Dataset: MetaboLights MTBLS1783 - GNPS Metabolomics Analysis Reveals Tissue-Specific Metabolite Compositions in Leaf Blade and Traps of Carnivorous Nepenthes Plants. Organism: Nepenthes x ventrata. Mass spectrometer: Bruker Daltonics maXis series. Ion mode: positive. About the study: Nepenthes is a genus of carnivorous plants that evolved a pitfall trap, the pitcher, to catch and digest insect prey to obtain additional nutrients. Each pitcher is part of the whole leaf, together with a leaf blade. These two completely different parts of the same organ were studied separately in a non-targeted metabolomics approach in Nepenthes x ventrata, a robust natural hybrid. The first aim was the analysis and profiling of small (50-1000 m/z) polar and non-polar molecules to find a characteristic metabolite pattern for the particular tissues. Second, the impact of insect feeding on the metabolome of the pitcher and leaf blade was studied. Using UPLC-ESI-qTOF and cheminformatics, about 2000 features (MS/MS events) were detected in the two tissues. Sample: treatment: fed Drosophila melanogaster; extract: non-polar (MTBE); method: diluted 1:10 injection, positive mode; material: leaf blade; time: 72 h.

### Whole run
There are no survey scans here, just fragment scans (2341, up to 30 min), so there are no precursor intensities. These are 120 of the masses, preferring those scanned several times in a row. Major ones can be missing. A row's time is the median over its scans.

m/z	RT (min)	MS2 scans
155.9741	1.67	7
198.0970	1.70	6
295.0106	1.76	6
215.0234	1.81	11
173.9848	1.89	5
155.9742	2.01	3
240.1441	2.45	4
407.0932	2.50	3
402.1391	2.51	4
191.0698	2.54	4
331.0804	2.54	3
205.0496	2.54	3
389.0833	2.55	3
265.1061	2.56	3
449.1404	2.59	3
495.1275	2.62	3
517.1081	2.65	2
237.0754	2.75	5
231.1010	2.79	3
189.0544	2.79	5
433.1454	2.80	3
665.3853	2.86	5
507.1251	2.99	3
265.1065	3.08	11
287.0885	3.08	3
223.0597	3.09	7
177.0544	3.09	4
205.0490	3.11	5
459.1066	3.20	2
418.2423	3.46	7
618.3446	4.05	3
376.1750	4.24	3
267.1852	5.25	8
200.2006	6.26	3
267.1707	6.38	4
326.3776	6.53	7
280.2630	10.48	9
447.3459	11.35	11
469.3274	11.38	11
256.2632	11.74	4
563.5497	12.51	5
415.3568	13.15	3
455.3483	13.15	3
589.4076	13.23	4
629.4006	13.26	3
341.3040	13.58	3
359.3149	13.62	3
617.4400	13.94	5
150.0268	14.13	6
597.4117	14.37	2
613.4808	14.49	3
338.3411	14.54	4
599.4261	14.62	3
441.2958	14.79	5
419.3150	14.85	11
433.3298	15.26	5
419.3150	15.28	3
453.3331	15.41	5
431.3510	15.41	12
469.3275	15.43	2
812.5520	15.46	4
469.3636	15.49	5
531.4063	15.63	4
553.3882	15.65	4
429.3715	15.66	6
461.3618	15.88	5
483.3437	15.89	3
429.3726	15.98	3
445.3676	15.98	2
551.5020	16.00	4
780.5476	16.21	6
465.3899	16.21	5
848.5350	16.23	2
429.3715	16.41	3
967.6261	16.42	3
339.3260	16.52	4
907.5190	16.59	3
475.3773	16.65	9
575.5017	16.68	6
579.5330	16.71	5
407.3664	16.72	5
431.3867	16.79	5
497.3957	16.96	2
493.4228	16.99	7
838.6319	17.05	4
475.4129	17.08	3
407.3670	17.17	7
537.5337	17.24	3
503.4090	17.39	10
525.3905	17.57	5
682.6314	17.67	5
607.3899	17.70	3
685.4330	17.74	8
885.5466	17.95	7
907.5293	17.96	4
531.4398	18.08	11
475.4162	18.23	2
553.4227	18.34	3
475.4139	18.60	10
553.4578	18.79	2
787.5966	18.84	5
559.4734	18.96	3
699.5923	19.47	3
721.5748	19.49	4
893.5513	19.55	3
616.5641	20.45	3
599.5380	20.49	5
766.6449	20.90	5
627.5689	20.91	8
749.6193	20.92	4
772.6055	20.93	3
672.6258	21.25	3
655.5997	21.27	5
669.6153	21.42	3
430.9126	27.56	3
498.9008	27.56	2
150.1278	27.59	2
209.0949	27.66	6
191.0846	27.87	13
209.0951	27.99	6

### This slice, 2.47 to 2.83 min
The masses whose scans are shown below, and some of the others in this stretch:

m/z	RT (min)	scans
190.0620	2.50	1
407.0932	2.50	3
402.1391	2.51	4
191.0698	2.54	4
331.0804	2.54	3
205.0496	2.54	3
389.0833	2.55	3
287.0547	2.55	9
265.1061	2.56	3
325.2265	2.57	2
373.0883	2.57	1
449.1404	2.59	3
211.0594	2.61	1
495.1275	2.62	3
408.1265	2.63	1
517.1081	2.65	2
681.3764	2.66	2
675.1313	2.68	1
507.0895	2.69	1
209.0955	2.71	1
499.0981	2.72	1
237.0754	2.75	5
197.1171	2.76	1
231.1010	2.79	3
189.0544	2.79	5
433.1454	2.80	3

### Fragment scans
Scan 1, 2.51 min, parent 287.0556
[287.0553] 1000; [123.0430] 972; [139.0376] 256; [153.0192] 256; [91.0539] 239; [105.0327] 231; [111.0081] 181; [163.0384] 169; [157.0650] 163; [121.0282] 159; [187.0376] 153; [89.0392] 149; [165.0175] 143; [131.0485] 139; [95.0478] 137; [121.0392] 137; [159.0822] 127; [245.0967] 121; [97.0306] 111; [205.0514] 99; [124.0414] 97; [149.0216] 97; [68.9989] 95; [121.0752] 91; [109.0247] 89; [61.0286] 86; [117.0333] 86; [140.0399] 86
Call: Ion formula C15H11O6+; adduct and structure open. A better scan would help confirm this. Estimated probability 0.91.
Peak assignments: 89.0392 C7H5+ | 91.0539 C7H7+ | 105.0327 C7H5O+ | 111.0081 C5H3O3+ | 117.0333 C8H5O+ | 121.0282 C7H5O2+ | 123.0430 C7H7O2+ | 131.0485 C9H7O+ | 157.0650 C11H9O+ | 163.0384 C9H7O3+ | 165.0175 C8H5O4+ | 287.0553 C15H11O6+ precursor

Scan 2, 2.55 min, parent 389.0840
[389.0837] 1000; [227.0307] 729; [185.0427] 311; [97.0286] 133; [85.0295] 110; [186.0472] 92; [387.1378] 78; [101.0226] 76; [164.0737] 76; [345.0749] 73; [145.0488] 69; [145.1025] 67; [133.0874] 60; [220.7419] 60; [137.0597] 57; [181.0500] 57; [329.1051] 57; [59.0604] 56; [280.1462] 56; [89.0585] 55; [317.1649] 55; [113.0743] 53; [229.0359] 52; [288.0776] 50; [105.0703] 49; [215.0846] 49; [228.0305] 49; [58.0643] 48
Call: C17H18NaO9+; most likely C17H18O9 as [M+Na]+. No structure assigned. Estimated probability 0.79.
Peak assignments: 97.0286 C5H5O2+ | 101.0226 C4H5O3+ | 105.0703 C8H9+ | 137.0597 C8H9O2+ | 145.0488 C6H9O4+ | 181.0500 C9H9O4+ | 185.0427 C6H10NaO5+ | 227.0307 C11H8NaO4+ | 389.0837 C17H18NaO9+ precursor

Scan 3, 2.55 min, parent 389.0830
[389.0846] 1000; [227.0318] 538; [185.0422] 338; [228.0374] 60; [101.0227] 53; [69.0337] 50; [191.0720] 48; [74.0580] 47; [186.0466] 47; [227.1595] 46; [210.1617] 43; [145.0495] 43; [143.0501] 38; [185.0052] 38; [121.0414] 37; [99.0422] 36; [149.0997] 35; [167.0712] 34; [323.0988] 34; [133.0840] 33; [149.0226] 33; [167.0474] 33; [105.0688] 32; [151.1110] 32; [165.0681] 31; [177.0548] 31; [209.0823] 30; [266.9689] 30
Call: C17H18NaO9+; most likely C17H18O9 as [M+Na]+. No structure assigned. Estimated probability 0.84.
Peak assignments: 69.0337 C4H5O+ | 99.0422 C3H8NaO2+ | 101.0227 C4H5O3+ | 105.0688 C8H9+ | 145.0495 C6H9O4+ | 149.0226 C8H5O3+ | 151.1110 C10H15O+ | 167.0474 C10H8NaO+ | 177.0548 C10H9O3+ | 185.0052 C5H6NaO6+ | 185.0422 C6H10NaO5+ | 227.0318 C11H8NaO4+ | 389.0846 C17H18NaO9+ precursor

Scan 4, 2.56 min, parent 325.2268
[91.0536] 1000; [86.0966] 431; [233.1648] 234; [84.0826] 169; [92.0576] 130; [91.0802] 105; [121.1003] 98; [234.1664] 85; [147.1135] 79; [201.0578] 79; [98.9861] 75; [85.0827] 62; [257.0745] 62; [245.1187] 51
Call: Ion formula C21H29N2O+; adduct and structure open. A better scan would help confirm this. Estimated probability 0.98.
Peak assignments: 86.0966 C5H12N+ | 91.0536 C7H7+ | 121.1003 C9H13+ | 233.1648 C14H21N2O+

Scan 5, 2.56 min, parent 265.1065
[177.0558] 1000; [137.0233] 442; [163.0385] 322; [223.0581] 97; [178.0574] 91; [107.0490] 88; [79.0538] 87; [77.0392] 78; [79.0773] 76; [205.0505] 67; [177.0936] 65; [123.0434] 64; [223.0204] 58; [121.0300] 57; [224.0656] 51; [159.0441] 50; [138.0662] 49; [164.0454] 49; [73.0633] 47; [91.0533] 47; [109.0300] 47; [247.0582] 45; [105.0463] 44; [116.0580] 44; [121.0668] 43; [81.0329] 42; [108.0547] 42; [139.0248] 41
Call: Small ions: 107.0490 C7H7O+, 79.0538 C6H7+.

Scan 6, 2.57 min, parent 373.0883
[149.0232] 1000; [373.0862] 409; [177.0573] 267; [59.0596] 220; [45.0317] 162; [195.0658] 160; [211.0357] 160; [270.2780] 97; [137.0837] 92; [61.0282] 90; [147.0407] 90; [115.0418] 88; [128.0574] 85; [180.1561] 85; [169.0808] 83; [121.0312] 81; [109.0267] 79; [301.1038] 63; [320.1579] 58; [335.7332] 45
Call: Tentative composition C17H18NaO8+. A better scan would help confirm this. Estimated probability 0.78.
Peak assignments: 61.0282 C2H5O2+ | 109.0267 C4H6NaO2+ | 147.0407 C7H8NaO2+ | 149.0232 C8H5O3+ | 195.0658 C10H11O4+ | 211.0357 C11H8NaO3+ | 301.1038 C15H18NaO5+ | 373.0862 C17H18NaO8+ precursor

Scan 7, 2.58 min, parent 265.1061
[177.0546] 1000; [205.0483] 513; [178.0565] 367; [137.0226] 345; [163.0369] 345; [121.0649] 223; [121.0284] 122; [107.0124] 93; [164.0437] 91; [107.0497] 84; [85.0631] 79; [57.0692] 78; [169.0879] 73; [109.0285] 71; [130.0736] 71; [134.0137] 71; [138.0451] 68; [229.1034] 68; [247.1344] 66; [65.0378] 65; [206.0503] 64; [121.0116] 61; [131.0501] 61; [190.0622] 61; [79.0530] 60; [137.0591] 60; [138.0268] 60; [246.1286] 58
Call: C14H17O5+; most likely C14H16O5 as [M+H]+. No structure assigned. Estimated probability 0.92.
Peak assignments: 57.0692 C4H9+ | 65.0378 C5H5+ | 107.0497 C7H7O+ | 109.0285 C6H5O2+ | 121.0284 C7H5O2+ | 121.0649 C8H9O+ | 137.0226 C7H5O3+ | 137.0591 C8H9O2+ | 177.0546 C10H9O3+ | 205.0483 C11H9O4+

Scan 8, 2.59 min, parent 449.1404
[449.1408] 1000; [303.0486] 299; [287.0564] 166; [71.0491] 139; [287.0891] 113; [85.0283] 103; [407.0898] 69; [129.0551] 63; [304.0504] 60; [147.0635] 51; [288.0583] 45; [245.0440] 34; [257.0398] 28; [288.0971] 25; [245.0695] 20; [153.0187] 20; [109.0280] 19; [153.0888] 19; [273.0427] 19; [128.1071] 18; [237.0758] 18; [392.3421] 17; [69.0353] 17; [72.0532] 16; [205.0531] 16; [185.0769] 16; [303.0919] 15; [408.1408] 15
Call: Tentative composition C20H26NaO10+. A better scan would help confirm this.

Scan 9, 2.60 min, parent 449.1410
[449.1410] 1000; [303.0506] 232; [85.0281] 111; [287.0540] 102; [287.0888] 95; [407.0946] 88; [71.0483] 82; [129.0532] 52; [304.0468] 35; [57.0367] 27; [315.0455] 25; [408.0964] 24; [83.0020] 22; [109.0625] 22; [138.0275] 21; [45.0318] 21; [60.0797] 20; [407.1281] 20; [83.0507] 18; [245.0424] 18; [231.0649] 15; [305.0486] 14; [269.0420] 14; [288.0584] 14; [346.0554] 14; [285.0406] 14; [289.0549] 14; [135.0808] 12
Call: Tentative composition C20H26NaO10+. A better scan would help confirm this.

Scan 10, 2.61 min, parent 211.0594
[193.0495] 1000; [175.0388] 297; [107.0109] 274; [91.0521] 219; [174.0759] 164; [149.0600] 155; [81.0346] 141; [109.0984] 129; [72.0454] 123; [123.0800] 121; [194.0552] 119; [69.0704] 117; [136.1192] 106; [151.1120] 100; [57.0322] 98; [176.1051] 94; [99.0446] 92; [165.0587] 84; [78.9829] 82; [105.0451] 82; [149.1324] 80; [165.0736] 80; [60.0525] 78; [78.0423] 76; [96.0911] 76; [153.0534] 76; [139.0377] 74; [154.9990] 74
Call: Ion formula C10H11O5+; adduct and structure open. Estimated probability 1.00.
Peak assignments: 99.0446 C5H7O2+ | 123.0800 C8H11O+ | 149.0600 C9H9O2+ | 175.0388 C10H7O3+ | 193.0495 C10H9O4+

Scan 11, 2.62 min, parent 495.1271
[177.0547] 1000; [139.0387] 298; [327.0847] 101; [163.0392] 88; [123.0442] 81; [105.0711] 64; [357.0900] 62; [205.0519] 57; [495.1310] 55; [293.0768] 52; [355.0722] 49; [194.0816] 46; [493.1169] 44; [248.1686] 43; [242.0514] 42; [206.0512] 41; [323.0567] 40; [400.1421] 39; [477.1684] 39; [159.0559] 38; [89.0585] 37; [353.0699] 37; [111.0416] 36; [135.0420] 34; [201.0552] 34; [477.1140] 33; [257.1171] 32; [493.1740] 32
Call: Tentative composition C26H23O10+. Estimated probability 0.68.
Peak assignments: 123.0442 C7H7O2+ | 139.0387 C7H7O3+ | 163.0392 C9H7O3+ | 177.0547 C10H9O3+ | 327.0847 C18H15O6+ | 495.1310 C26H23O10+ precursor

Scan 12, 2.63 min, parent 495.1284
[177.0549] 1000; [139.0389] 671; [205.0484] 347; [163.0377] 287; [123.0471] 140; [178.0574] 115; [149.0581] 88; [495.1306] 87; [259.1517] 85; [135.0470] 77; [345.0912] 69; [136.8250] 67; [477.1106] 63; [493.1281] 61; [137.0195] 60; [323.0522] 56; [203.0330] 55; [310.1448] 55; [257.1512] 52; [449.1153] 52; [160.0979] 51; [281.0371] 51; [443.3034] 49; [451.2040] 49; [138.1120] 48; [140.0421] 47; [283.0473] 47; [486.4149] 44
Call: Tentative composition C26H23O10+. A better scan would help confirm this. Estimated probability 0.83.
Peak assignments: 139.0389 C7H7O3+ | 177.0549 C10H9O3+ | 203.0330 C11H7O4+ | 205.0484 C11H9O4+ | 345.0912 C25H13O2+

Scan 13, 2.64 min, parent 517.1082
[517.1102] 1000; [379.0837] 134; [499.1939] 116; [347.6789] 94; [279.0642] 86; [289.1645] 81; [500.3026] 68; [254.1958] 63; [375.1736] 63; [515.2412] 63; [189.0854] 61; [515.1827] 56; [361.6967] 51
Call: Tentative composition C26H22NaO10+. Another ion of the same compound would help confirm this.

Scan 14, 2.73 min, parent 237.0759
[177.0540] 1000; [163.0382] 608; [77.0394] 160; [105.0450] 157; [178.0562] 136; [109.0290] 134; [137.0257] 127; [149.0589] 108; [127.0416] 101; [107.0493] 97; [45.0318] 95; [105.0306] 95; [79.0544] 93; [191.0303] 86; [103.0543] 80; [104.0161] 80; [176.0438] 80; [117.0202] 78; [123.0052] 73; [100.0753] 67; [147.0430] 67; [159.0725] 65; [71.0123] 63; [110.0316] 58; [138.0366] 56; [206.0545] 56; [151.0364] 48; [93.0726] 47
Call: C12H13O5+; most likely C12H12O5 as [M+H]+. No structure assigned. A better scan would help confirm this. Estimated probability 0.75.
Peak assignments: 71.0123 C3H3O2+ | 77.0394 C6H5+ | 79.0544 C6H7+ | 103.0543 C8H7+ | 107.0493 C7H7O+ | 109.0290 C6H5O2+ | 147.0430 C9H7O2+ | 149.0589 C9H9O2+ | 163.0382 C9H7O3+ | 177.0540 C10H9O3+

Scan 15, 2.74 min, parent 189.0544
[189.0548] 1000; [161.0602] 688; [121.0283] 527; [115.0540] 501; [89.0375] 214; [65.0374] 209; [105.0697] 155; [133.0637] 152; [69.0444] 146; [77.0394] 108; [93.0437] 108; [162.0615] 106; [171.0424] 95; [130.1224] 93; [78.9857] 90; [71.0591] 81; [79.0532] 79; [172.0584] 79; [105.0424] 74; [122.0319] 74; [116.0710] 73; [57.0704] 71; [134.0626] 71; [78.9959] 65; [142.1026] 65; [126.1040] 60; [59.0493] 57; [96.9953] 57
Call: Ion formula C11H9O3+; adduct and structure open. A better scan would help confirm this. Estimated probability 0.96.
Chance of each structure for C11H8O3 [M+H]+: Plumbagin, CC1=CC(=O)c2c(O)cccc2C1=O, p=0.05 | 7-Methyljuglone, Cc1cc(O)c2c(c1)C(=O)C=CC2=O, p=0.04 | Isoplumbagin, CC1=CC(=O)c2cccc(O)c2C1=O, p=0.03 | other, p=0.88
Peak assignments: 77.0394 C6H5+ | 89.0375 C7H5+ | 105.0697 C8H9+ | 115.0540 C9H7+ | 121.0283 C7H5O2+ | 133.0637 C9H9O+ | 161.0602 C10H9O2+ | 189.0548 C11H9O3+ precursor

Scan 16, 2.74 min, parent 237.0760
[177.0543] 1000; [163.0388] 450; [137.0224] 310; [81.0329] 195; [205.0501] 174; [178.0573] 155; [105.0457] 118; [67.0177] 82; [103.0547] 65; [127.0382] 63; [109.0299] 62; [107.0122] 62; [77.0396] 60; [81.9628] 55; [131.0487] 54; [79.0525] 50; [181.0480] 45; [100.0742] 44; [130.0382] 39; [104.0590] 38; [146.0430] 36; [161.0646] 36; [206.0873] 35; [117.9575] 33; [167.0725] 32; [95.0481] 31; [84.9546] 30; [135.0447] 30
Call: C12H13O5+; most likely C12H12O5 as [M+H]+. No structure assigned. Estimated probability 0.95.
Peak assignments: 67.0177 C4H3O+ | 81.0329 C5H5O+ | 103.0547 C8H7+ | 127.0382 C6H7O3+ | 131.0487 C9H7O+ | 137.0224 C7H5O3+ | 163.0388 C9H7O3+ | 177.0543 C10H9O3+ | 205.0501 C11H9O4+

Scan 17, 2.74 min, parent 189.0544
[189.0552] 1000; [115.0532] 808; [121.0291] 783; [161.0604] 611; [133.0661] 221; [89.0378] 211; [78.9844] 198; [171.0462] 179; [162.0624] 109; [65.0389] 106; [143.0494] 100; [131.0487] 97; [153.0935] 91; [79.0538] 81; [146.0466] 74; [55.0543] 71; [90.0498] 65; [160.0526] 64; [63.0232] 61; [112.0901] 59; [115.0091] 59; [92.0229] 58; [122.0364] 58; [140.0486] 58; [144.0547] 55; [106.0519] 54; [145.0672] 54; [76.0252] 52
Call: C11H9O3+; most likely C11H8O3 as [M+H]+. No structure assigned. A better scan would help confirm this. Estimated probability 0.84.
Chance of each structure for C11H8O3 [M+H]+: Plumbagin, CC1=CC(=O)c2c(O)cccc2C1=O, p=0.32 | 7-Methyljuglone, Cc1cc(O)c2c(c1)C(=O)C=CC2=O, p=0.08 | 2-Methoxy-1,4-naphthoquinone, COC1=CC(=O)c2ccccc2C1=O, p=0.07 | other, p=0.53
Peak assignments: 63.0232 C5H3+ | 65.0389 C5H5+ | 89.0378 C7H5+ | 115.0532 C9H7+ | 121.0291 C7H5O2+ | 131.0487 C9H7O+ | 143.0494 C10H7O+ | 161.0604 C10H9O2+ | 189.0552 C11H9O3+ precursor

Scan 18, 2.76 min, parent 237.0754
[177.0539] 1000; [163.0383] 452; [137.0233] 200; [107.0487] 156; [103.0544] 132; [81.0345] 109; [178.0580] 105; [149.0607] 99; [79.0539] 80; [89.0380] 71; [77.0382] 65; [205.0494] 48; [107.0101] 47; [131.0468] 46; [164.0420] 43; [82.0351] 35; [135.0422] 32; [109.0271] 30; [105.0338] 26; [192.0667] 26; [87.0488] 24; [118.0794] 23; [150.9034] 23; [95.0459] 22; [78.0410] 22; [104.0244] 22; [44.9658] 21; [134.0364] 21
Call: C12H13O5+; most likely C12H12O5 as [M+H]+. No structure assigned. Estimated probability 0.96.
Peak assignments: 77.0382 C6H5+ | 79.0539 C6H7+ | 89.0380 C7H5+ | 103.0544 C8H7+ | 107.0487 C7H7O+ | 137.0233 C7H5O3+ | 163.0383 C9H7O3+ | 177.0539 C10H9O3+ | 205.0494 C11H9O4+

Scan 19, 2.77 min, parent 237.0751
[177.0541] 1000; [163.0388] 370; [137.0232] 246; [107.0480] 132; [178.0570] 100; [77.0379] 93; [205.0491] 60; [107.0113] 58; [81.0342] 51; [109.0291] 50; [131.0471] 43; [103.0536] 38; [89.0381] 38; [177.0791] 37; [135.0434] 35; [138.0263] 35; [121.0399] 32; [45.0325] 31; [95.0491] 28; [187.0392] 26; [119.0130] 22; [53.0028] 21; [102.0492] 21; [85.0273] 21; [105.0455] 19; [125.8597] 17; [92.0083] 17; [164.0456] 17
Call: C12H13O5+; most likely C12H12O5 as [M+H]+. No structure assigned. Estimated probability 0.97.
Peak assignments: 77.0379 C6H5+ | 81.0342 C5H5O+ | 107.0480 C7H7O+ | 109.0291 C6H5O2+ | 137.0232 C7H5O3+ | 163.0388 C9H7O3+ | 177.0541 C10H9O3+ | 205.0491 C11H9O4+

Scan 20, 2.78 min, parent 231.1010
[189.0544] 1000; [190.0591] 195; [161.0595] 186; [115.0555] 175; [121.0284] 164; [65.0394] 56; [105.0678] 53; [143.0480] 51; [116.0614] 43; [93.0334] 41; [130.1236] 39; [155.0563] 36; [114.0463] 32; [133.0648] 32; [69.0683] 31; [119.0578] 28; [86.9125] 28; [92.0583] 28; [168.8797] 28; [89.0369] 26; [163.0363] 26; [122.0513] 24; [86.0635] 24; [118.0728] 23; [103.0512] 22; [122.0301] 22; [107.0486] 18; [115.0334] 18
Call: Tentative composition C14H15O3+. This spectrum alone may not be enough to confirm it. Estimated probability 0.80.
Chance of each structure for C14H14O3 [M+H]+: 2-methyl-5-propan-2-yloxynaphthalene-1,4-dione, CC1=CC(=O)c2c(OC(C)C)cccc2C1=O, p=0.25 | other, p=0.75
Peak assignments: 65.0394 C5H5+ | 93.0334 C6H5O+ | 121.0284 C7H5O2+ | 143.0480 C10H7O+ | 161.0595 C10H9O2+ | 189.0544 C11H9O3+

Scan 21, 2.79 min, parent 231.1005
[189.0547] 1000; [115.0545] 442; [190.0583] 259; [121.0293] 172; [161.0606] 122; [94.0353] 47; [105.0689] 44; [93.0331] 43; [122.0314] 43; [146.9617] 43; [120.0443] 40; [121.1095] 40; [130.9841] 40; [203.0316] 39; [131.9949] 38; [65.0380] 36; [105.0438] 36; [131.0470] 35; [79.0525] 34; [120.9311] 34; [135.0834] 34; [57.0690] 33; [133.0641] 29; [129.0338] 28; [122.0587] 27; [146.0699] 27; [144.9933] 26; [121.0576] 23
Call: Tentative composition C14H15O3+. This spectrum alone may not be enough to confirm it. Estimated probability 0.63.
Chance of each structure for C14H14O3 [M+H]+: 2-methyl-5-propan-2-yloxynaphthalene-1,4-dione, CC1=CC(=O)c2c(OC(C)C)cccc2C1=O, p=0.19 | other, p=0.81
Peak assignments: 93.0331 C6H5O+ | 105.0689 C8H9+ | 115.0545 C9H7+ | 189.0547 C11H9O3+

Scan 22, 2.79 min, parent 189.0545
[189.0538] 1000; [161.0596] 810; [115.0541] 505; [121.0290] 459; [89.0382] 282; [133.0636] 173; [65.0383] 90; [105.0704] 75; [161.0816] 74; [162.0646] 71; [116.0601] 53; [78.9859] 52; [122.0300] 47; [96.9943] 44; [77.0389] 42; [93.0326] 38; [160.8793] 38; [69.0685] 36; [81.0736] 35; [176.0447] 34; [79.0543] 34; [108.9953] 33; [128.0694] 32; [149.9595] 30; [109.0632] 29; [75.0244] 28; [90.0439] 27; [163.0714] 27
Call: Ion formula C11H9O3+; adduct and structure open. Estimated probability 1.00. Likely class: Naphthalenes. May be an in-source fragment.
Peak assignments: 65.0383 C5H5+ | 77.0389 C6H5+ | 89.0382 C7H5+ | 93.0326 C6H5O+ | 105.0704 C8H9+ | 115.0541 C9H7+ | 121.0290 C7H5O2+ | 133.0636 C9H9O+ | 161.0596 C10H9O2+ | 189.0538 C11H9O3+ precursor

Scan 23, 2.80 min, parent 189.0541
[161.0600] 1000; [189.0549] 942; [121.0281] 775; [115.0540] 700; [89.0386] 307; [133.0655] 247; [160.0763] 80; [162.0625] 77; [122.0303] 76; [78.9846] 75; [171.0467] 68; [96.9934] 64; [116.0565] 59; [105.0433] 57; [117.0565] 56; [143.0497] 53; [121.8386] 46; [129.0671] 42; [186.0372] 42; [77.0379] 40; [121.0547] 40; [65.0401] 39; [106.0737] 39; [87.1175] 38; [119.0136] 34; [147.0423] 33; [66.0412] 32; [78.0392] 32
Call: Ion formula C11H9O3+; adduct and structure open. Estimated probability 1.00. Likely class: Naphthalenes. May be an in-source fragment.
Peak assignments: 77.0379 C6H5+ | 89.0386 C7H5+ | 115.0540 C9H7+ | 121.0281 C7H5O2+ | 133.0655 C9H9O+ | 143.0497 C10H7O+ | 161.0600 C10H9O2+ | 189.0549 C11H9O3+ precursor

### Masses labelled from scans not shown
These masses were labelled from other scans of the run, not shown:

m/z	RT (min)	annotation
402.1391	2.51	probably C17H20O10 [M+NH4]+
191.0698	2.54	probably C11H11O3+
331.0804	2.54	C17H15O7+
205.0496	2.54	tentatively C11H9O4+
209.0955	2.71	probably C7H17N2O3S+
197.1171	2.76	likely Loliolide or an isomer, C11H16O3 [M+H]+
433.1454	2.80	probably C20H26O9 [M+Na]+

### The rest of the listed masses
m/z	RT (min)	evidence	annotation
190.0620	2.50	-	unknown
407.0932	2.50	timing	probably [M+Na]+ of the molecule that gives 402.1391 (C17H20O10)
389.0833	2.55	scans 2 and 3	probably C17H18O9 [M+Na]+
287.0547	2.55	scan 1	probably C15H11O6+
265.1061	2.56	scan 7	probably C14H16O5 [M+H]+
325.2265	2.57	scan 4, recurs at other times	probably C21H29N2O+ (perhaps background, or a peak's tail)
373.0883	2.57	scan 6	tentatively C17H18NaO8+
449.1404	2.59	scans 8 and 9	tentatively C20H26NaO10+
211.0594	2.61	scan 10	C10H11O5+
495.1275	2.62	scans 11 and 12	tentatively C26H23O10+
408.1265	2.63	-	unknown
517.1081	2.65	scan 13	tentatively C26H22NaO10+
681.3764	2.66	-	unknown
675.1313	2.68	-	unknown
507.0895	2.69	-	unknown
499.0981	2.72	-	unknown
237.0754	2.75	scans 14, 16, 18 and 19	probably C12H12O5 [M+H]+
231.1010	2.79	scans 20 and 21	tentatively C14H15O3+
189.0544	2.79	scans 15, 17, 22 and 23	probably C11H8O3 [M+H]+

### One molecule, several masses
- At 2.51 min, 2 masses probably come from one molecule, C17H20O10: 402.1391 [M+NH4]+ and 407.0932 [M+Na]+.